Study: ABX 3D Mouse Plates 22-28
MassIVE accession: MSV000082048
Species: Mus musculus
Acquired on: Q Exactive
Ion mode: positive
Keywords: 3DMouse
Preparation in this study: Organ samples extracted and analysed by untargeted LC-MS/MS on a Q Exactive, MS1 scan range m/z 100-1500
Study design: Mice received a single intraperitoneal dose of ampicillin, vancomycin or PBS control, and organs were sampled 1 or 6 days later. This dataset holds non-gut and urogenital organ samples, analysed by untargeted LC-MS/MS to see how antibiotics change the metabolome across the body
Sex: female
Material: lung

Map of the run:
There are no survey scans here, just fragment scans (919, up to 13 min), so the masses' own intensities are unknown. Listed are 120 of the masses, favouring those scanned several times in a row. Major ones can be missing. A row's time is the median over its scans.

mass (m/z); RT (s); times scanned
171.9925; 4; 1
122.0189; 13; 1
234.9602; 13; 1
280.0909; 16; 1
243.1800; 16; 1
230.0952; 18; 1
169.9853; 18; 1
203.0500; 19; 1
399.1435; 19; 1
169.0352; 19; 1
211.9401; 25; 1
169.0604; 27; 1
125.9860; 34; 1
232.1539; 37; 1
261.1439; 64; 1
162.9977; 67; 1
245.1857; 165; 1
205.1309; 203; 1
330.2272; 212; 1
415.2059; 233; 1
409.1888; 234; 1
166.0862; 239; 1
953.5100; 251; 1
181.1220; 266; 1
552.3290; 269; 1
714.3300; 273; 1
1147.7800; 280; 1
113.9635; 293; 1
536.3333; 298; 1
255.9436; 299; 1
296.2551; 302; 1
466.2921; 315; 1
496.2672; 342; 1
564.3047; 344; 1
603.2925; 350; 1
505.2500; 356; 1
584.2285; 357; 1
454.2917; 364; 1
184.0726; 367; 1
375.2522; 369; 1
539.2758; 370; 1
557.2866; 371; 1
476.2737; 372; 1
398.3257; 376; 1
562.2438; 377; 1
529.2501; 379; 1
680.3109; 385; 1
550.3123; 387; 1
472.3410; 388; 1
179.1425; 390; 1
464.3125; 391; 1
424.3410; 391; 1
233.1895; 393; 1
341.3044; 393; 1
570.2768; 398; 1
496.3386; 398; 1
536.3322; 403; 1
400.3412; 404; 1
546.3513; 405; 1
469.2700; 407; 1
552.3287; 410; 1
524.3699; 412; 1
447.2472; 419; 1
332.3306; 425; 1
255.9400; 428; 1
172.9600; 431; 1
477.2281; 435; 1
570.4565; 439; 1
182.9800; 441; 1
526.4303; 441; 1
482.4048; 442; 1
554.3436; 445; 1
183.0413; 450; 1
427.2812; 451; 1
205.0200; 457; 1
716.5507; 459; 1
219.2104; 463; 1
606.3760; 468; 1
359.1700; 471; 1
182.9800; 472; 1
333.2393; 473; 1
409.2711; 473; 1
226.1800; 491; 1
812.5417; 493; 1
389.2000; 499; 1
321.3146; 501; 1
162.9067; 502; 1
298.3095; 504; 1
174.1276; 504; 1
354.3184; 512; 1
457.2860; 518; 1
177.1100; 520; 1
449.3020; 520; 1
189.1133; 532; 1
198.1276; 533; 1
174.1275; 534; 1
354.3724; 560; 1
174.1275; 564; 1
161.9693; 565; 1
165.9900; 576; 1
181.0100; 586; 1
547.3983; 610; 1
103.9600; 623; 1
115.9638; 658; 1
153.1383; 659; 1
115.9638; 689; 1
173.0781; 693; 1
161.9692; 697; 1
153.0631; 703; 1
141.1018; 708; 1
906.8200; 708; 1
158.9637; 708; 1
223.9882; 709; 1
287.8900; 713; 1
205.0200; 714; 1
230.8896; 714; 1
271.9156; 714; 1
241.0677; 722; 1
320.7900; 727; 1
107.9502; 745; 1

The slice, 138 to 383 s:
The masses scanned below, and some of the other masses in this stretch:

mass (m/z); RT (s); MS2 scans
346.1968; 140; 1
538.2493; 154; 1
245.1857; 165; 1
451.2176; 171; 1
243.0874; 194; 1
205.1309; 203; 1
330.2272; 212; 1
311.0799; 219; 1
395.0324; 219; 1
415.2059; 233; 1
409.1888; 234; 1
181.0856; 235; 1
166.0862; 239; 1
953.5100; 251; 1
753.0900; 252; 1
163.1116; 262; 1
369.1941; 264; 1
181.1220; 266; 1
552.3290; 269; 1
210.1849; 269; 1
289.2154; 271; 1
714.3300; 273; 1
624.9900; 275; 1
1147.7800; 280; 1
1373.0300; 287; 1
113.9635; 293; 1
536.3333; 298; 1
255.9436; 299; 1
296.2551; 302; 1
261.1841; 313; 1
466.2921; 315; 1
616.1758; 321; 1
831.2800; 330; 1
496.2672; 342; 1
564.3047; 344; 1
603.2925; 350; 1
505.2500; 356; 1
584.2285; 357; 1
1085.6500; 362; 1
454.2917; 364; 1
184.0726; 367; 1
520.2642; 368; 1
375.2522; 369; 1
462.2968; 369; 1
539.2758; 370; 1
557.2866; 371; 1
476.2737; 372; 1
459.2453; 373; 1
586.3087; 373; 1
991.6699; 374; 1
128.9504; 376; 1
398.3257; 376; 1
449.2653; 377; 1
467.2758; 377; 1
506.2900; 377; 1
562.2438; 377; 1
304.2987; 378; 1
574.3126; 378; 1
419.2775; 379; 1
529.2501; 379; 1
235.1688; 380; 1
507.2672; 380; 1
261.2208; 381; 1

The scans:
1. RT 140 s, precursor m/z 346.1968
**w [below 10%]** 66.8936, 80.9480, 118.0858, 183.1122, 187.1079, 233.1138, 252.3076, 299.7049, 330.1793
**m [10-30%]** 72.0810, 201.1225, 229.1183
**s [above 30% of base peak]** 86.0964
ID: Likely formula C15H27N3O6 ([M+H]+, ion C15H28N3O6+). (p = 0.98). Likely class: Polypeptides.
Structure candidates for C15H27N3O6 [M+H]+, most likely first: 48% Ile-Asp-Val, CCC(C)C(N)C(=O)NC(CC(=O)O)C(=O)NC(C(=O)O)C(C)C | 17% Leu-Asp-Val, CC(C)CC(N)C(=O)NC(CC(=O)O)C(=O)NC(C(=O)O)C(C)C | 35% something else
Peak assignments: 72.0810 C4H10N+ | 86.0964 C5H12N+ | 118.0858 C5H12NO2+ | 183.1122 C9H15N2O2+ | 187.1079 C8H15N2O3+ | 201.1225 C9H17N2O3+ | 229.1183 C10H17N2O4+ | 233.1138 C9H17N2O5+

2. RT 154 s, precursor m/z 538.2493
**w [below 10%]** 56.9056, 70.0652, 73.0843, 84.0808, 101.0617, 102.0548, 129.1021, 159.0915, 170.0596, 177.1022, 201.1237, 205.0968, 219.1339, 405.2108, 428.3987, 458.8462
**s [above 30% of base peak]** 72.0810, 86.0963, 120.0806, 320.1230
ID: Likely formula C24H35N5O9 ([M+H]+, ion C24H36N5O9+). (p = 0.96). Likely class: Polypeptides.
Peak assignments: 70.0652 C4H8N+ | 72.0810 C4H10N+ | 86.0963 C5H12N+ | 102.0548 C4H8NO2+ | 120.0806 C8H10N+ | 129.1021 C6H13N2O+ | 159.0915 C10H11N2+ | 170.0596 C11H8NO+ | 177.1022 C10H13N2O+ | 201.1237 C9H17N2O3+ | 205.0968 C11H13N2O2+ | 219.1339 C9H19N2O4+ | 320.1230 C15H18N3O5+ | 405.2108 C19H33O9+

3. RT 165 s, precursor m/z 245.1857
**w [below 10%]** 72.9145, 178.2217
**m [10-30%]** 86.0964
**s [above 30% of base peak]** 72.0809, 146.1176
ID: Likely formula C12H24N2O3 ([M+H]+, ion C12H25N2O3+). (p = 1.00). Likely class: Carboxylic acids and derivatives.
Peak assignments: 72.0809 C4H10N+ | 86.0964 C5H12N+ | 146.1176 C7H16NO2+ (C5H9NO lost)

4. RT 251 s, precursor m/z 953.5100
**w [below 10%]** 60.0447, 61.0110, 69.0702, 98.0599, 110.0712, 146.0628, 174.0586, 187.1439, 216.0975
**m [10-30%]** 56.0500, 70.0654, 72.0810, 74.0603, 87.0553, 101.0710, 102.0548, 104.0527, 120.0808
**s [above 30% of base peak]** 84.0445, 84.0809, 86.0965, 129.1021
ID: Fragments with one fitting formula: 129.1021 C6H13N2O+, 120.0808 C8H10N+, 110.0712 C5H8N3+, 102.0548 C4H8NO2+, 101.0710 C4H9N2O+, 98.0599 C5H8NO+, 87.0553 C3H7N2O+, 86.0965 C5H12N+, 84.0809 C5H10N+, 84.0445 C4H6NO+, 74.0603 C3H8NO+, 72.0810 C4H10N+, 70.0654 C4H8N+, 69.0702 C5H9+, 60.0447 C2H6NO+. No formula scored well. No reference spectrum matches.

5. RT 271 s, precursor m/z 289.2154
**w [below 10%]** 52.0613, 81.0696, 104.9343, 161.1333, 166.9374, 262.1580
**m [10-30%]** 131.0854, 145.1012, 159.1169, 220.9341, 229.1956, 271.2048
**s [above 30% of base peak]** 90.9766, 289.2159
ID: Tentative composition C19H29O2+.

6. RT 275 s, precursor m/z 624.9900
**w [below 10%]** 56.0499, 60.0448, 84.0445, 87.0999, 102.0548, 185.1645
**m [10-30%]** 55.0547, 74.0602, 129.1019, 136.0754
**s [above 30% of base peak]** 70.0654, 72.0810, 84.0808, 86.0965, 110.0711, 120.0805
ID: Fragments with one fitting formula: 136.0754 C8H10NO+, 129.1019 C6H13N2O+, 120.0805 C8H10N+, 110.0711 C5H8N3+, 86.0965 C5H12N+, 84.0808 C5H10N+, 74.0602 C3H8NO+, 72.0810 C4H10N+, 70.0654 C4H8N+. No formula scored well. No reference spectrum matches.

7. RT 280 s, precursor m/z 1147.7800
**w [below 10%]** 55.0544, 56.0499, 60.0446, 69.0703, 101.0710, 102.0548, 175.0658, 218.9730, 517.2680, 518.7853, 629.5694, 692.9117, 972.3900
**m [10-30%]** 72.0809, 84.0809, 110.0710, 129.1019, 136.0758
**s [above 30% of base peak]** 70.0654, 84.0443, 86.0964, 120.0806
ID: Fragments with one fitting formula: 136.0758 C8H10NO+, 129.1019 C6H13N2O+, 120.0806 C8H10N+, 110.0710 C5H8N3+, 86.0964 C5H12N+, 84.0809 C5H10N+, 84.0443 C4H6NO+, 72.0809 C4H10N+, 70.0654 C4H8N+, 69.0703 C5H9+, 56.0499 C3H6N+. No formula scored well. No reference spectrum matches.

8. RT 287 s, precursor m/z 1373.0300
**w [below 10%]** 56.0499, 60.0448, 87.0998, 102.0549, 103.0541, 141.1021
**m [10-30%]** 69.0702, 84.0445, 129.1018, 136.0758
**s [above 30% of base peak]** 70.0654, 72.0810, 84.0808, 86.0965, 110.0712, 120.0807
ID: Fragments with one fitting formula: 136.0758 C8H10NO+, 129.1018 C6H13N2O+, 120.0807 C8H10N+, 110.0712 C5H8N3+, 86.0965 C5H12N+, 84.0808 C5H10N+, 84.0445 C4H6NO+, 72.0810 C4H10N+, 70.0654 C4H8N+, 69.0702 C5H9+, 56.0499 C3H6N+. No formula scored well. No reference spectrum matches.

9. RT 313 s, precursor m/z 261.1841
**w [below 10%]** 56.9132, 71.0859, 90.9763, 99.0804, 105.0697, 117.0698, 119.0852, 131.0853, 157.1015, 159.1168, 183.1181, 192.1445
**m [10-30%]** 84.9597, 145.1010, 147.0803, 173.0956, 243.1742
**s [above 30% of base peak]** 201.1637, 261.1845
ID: Composition C17H25O2+; not identified further. A better scan would help confirm this. (p = 0.96).
Peak assignments: 71.0859 C5H11+ | 99.0804 C6H11O+ | 105.0697 C8H9+ | 117.0698 C9H9+ | 119.0852 C9H11+ | 131.0853 C10H11+ | 145.1010 C11H13+ | 147.0803 C10H11O+ | 157.1015 C12H13+ | 159.1168 C12H15+ | 173.0956 C12H13O+ (C5H12O lost) | 201.1637 C15H21+ (C2H4O2 lost) | 243.1742 C17H23O+ (H2O lost) | 261.1845 C17H25O2+ precursor

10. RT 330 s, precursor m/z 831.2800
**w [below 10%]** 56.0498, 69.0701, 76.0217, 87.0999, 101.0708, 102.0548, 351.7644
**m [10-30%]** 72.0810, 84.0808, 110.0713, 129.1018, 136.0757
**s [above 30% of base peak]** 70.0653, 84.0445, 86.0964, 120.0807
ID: Fragments with one fitting formula: 136.0757 C8H10NO+, 129.1018 C6H13N2O+, 120.0807 C8H10N+, 110.0713 C5H8N3+, 102.0548 C4H8NO2+, 86.0964 C5H12N+, 84.0808 C5H10N+, 84.0445 C4H6NO+, 72.0810 C4H10N+, 70.0653 C4H8N+. No formula scored well. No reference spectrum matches.

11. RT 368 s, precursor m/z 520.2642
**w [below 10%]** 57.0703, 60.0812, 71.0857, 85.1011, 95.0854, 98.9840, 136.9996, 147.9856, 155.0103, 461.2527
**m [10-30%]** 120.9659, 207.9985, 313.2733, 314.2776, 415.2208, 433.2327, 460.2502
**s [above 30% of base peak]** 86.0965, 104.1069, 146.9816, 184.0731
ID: Composition C22H44NNaO9P+; not identified further. (p = 0.91). Likely class: Glycerophospholipids.
Peak assignments: 57.0703 C4H9+ | 86.0965 C5H12N+ | 95.0854 C7H11+ | 104.1069 C5H14NO+ | 146.9816 C2H5NaO4P+ | 207.9985 C3H8NNaO6P+ | 313.2733 C19H37O3+ | 415.2208 C19H37NaO6P+ | 433.2327 C19H39NaO7P+ (C3H5NO2 lost)

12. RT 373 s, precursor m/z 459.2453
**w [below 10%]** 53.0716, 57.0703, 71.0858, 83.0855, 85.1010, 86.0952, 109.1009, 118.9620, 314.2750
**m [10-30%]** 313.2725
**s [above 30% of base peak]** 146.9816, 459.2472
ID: Tentative composition C21H41NaO7P+. (p = 0.59). Likely class: Glycerophospholipids.
Structure candidates for C21H41O7P [M+Na]+, most likely first: 12% CCCCCCCCCCCCCCCC(=O)OCC(O)COP1(=O)OCCO1 (in silico) | 88% something else
Peak assignments: 57.0703 C4H9+ | 71.0858 C5H11+ | 83.0855 C6H11+ | 85.1010 C6H13+ | 109.1009 C8H13+ | 146.9816 C2H5NaO4P+ | 313.2725 C19H37O3+ | 459.2472 C21H41NaO7P+ precursor

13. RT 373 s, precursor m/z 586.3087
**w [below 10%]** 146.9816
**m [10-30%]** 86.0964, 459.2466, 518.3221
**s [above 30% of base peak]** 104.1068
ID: Fragments with one fitting formula: 104.1068 C5H14NO+, 86.0964 C5H12N+. No formula scored well. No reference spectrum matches.

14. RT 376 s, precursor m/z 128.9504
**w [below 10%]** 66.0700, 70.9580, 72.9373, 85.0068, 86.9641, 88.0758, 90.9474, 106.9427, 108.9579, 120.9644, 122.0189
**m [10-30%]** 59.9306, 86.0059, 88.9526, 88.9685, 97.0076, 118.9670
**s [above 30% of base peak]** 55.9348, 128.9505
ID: Reads as inorganic or metal-containing ion. (p = 0.80)

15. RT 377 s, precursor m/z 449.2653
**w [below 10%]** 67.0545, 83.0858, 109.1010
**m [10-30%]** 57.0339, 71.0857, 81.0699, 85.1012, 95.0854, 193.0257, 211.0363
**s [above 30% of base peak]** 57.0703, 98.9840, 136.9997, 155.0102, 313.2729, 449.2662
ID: Tentative formulas, best first: C22H42O7P+, score 0.52. If right, neutral C22H41O7P, [M+H]+. Under C22H42O7P+: assigned ions: 313.2729 C19H37O3+, 211.0363 C6H12O6P+, 193.0257 C6H10O5P+, 155.0102 C3H8O5P+, 136.9997 C3H6O4P+, 109.1010 C8H13+, 98.9840 H4O4P+, 95.0854 C7H11+, 85.1012 C6H13+, 83.0858 C6H11+, 81.0699 C6H9+, 71.0857 C5H11+, 67.0545 C5H7+, 57.0703 C4H9+, 57.0339 C3H5O+. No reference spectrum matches.

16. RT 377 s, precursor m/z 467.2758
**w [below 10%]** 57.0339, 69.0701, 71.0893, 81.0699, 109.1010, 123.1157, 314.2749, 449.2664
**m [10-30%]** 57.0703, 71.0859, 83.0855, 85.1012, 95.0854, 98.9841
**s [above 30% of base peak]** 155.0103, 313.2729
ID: Tentative composition C22H44O8P+. (p = 0.68). Likely class: Glycerophospholipids.
Peak assignments: 57.0339 C3H5O+ | 57.0703 C4H9+ | 71.0859 C5H11+ | 81.0699 C6H9+ | 83.0855 C6H11+ | 85.1012 C6H13+ | 95.0854 C7H11+ | 98.9841 H4O4P+ | 109.1010 C8H13+ | 155.0103 C3H8O5P+ | 313.2729 C19H37O3+ | 449.2664 C22H42O7P+ (H2O lost)

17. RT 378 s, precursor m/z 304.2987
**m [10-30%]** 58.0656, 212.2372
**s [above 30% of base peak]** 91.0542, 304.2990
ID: [M]+ of C21H38N; probably Benzododecinium, CCCCCCCCCCCC[N+](C)(C)Cc1ccccc1 or a near isomer. (p = 0.76). Likely class: Benzene and substituted derivatives.
Peak assignments: 58.0656 C3H8N+ | 91.0542 C7H7+ | 212.2372 C14H30N+ (C7H8 lost) | 304.2990 C21H38N+ precursor

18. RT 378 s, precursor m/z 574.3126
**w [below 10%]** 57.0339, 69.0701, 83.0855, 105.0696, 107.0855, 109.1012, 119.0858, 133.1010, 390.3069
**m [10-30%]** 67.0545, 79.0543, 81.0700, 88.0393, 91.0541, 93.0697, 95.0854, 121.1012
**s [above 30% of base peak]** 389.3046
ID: A weak lead: LPS 22:4, C28H48NO9P, [M+H]+. (p = 0.62).
Peak assignments: 67.0545 C5H7+ | 69.0701 C5H9+ | 79.0543 C6H7+ | 81.0700 C6H9+ | 88.0393 C3H6NO2+ | 91.0541 C7H7+ | 93.0697 C7H9+ | 95.0854 C7H11+ | 105.0696 C8H9+ | 107.0855 C8H11+ | 109.1012 C8H13+ | 121.1012 C9H13+ | 389.3046 C25H41O3+

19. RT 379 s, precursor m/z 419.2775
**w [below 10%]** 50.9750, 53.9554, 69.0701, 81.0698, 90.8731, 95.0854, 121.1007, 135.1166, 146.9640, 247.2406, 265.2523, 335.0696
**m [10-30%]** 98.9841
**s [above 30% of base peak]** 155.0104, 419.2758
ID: Fragments with one fitting formula: 135.1166 C10H15+, 121.1007 C9H13+, 95.0854 C7H11+, 81.0698 C6H9+, 69.0701 C5H9+. No formula scored well. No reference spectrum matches.

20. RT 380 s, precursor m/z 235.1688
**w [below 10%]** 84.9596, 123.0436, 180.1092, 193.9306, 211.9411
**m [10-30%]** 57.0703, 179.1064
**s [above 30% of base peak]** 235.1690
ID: [M+H]+ of C15H22O2, probably 3,5-Ditert-butyl-4-hydroxybenzaldehyde, CC(C)(C)c1cc(C=O)cc(C(C)(C)C)c1O. (p = 0.88).
Structure candidates for C15H22O2 [M+H]+, most likely first: 88% 3,5-Ditert-butyl-4-hydroxybenzaldehyde, CC(C)(C)c1cc(C=O)cc(C(C)(C)C)c1O | 6% 3,5-Di-tert-butylsalicylaldehyde, CC(C)(C)c1cc(C=O)c(O)c(C(C)(C)C)c1 | 6% something else
Peak assignments: 57.0703 C4H9+ | 179.1064 C11H15O2+ (C4H8 lost) | 235.1690 C15H23O2+ precursor

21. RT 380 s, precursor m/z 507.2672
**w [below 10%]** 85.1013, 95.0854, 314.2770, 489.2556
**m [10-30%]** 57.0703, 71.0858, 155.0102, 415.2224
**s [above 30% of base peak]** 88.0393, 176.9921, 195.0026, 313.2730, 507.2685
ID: Probably LPG 16:0, C22H45O9P, as [M+Na]+. (p = 0.75).
Peak assignments: 57.0703 C4H9+ | 71.0858 C5H11+ | 85.1013 C6H13+ | 95.0854 C7H11+ | 176.9921 C3H7NaO5P+ | 195.0026 C3H9NaO6P+ | 313.2730 C19H37O3+ | 415.2224 C19H37NaO6P+ (C3H8O3 lost) | 507.2685 C22H45NaO9P+ precursor

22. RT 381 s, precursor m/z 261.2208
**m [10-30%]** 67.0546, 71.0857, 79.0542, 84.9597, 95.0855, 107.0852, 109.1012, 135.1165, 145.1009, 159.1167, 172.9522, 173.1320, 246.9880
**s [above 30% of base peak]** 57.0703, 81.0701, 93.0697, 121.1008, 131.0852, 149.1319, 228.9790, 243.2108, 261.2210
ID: A weak lead: FA 18:3, C18H30O2, [M+H-H2O]+. (p = 0.51).
Peak assignments: 57.0703 C4H9+ | 67.0546 C5H7+ | 71.0857 C5H11+ | 79.0542 C6H7+ | 81.0701 C6H9+ | 93.0697 C7H9+ | 95.0855 C7H11+ | 107.0852 C8H11+ | 109.1012 C8H13+ | 121.1008 C9H13+ | 131.0852 C10H11+ | 135.1165 C10H15+ | 145.1009 C11H13+ | 149.1319 C11H17+ | 159.1167 C12H15+ | 173.1320 C13H17+ (C5H12O lost) | 243.2108 C18H27+ (H2O lost) | 261.2210 C18H29O+ precursor

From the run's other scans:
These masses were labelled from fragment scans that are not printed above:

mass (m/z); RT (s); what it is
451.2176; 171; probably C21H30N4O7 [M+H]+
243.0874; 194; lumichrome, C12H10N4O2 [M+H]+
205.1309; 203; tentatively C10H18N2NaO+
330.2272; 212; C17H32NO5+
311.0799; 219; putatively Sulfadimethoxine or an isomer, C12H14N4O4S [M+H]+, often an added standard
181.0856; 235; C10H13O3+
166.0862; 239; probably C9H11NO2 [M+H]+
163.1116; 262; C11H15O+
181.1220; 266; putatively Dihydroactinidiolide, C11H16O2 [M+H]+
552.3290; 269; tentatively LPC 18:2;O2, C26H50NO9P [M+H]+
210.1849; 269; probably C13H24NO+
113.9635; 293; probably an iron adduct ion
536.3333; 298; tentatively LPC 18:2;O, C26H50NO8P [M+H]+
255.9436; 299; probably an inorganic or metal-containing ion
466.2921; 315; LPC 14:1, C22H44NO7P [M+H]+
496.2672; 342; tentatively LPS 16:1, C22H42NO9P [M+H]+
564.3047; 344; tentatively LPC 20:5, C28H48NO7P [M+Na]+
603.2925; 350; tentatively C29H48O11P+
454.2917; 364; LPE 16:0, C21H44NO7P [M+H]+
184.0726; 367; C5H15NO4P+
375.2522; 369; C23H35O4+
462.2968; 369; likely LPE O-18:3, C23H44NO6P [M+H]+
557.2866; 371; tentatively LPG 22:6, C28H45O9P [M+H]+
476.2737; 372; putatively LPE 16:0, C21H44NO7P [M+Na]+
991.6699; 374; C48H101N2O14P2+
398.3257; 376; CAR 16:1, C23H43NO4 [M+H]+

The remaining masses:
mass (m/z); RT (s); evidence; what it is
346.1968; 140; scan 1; probably C15H27N3O6 [M+H]+
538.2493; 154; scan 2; probably C24H35N5O9 [M+H]+
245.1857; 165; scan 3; probably C12H24N2O3 [M+H]+
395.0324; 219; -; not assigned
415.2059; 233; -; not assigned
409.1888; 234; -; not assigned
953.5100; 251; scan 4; not assigned
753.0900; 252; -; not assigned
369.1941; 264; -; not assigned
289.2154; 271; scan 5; tentatively C19H29O2+
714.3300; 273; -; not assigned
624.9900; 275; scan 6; not assigned
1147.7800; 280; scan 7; not assigned
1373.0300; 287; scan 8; not assigned
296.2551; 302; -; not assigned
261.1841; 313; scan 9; probably C17H25O2+
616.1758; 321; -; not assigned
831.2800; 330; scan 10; not assigned
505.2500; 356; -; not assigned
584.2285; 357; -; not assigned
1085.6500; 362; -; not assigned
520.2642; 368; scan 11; C22H44NNaO9P+
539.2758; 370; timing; probably [M+H-H2O]+ of the molecule that gives 557.2866 (tentatively LPG 22:6)
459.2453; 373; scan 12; tentatively C21H41NaO7P+
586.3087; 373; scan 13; not assigned
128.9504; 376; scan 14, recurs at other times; probably an inorganic or metal-containing ion (perhaps background, or a peak's tail)
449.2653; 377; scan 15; not assigned
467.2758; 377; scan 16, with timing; probably [M+H-H2O]+ of the molecule that gives 507.2672 (likely LPG 16:0)
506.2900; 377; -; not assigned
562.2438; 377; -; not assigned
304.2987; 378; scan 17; likely Benzododecinium or an isomer, C21H38N [M]+, usually a lab contaminant
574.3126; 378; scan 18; tentatively LPS 22:4, C28H48NO9P [M+H]+
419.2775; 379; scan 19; not assigned
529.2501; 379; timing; probably [M+2Na-H]+ of the molecule that gives 507.2672 (likely LPG 16:0)
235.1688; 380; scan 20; likely 3,5-Ditert-butyl-4-hydroxybenzaldehyde, C15H22O2 [M+H]+, usually a lab contaminant
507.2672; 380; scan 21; likely LPG 16:0, C22H45O9P [M+Na]+
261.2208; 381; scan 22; tentatively FA 18:3, C18H30O2 [M+H-H2O]+

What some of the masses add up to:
- At 371 s, 2 masses probably come from one molecule, tentatively LPG 22:6 (C28H45O9P): 557.2866 [M+H]+ and 539.2758 [M+H-H2O]+.
- At 380 s, 3 masses probably come from one molecule, likely LPG 16:0 (C22H45O9P): 507.2672 [M+Na]+, 467.2758 [M+H-H2O]+ and 529.2501 [M+2Na-H]+.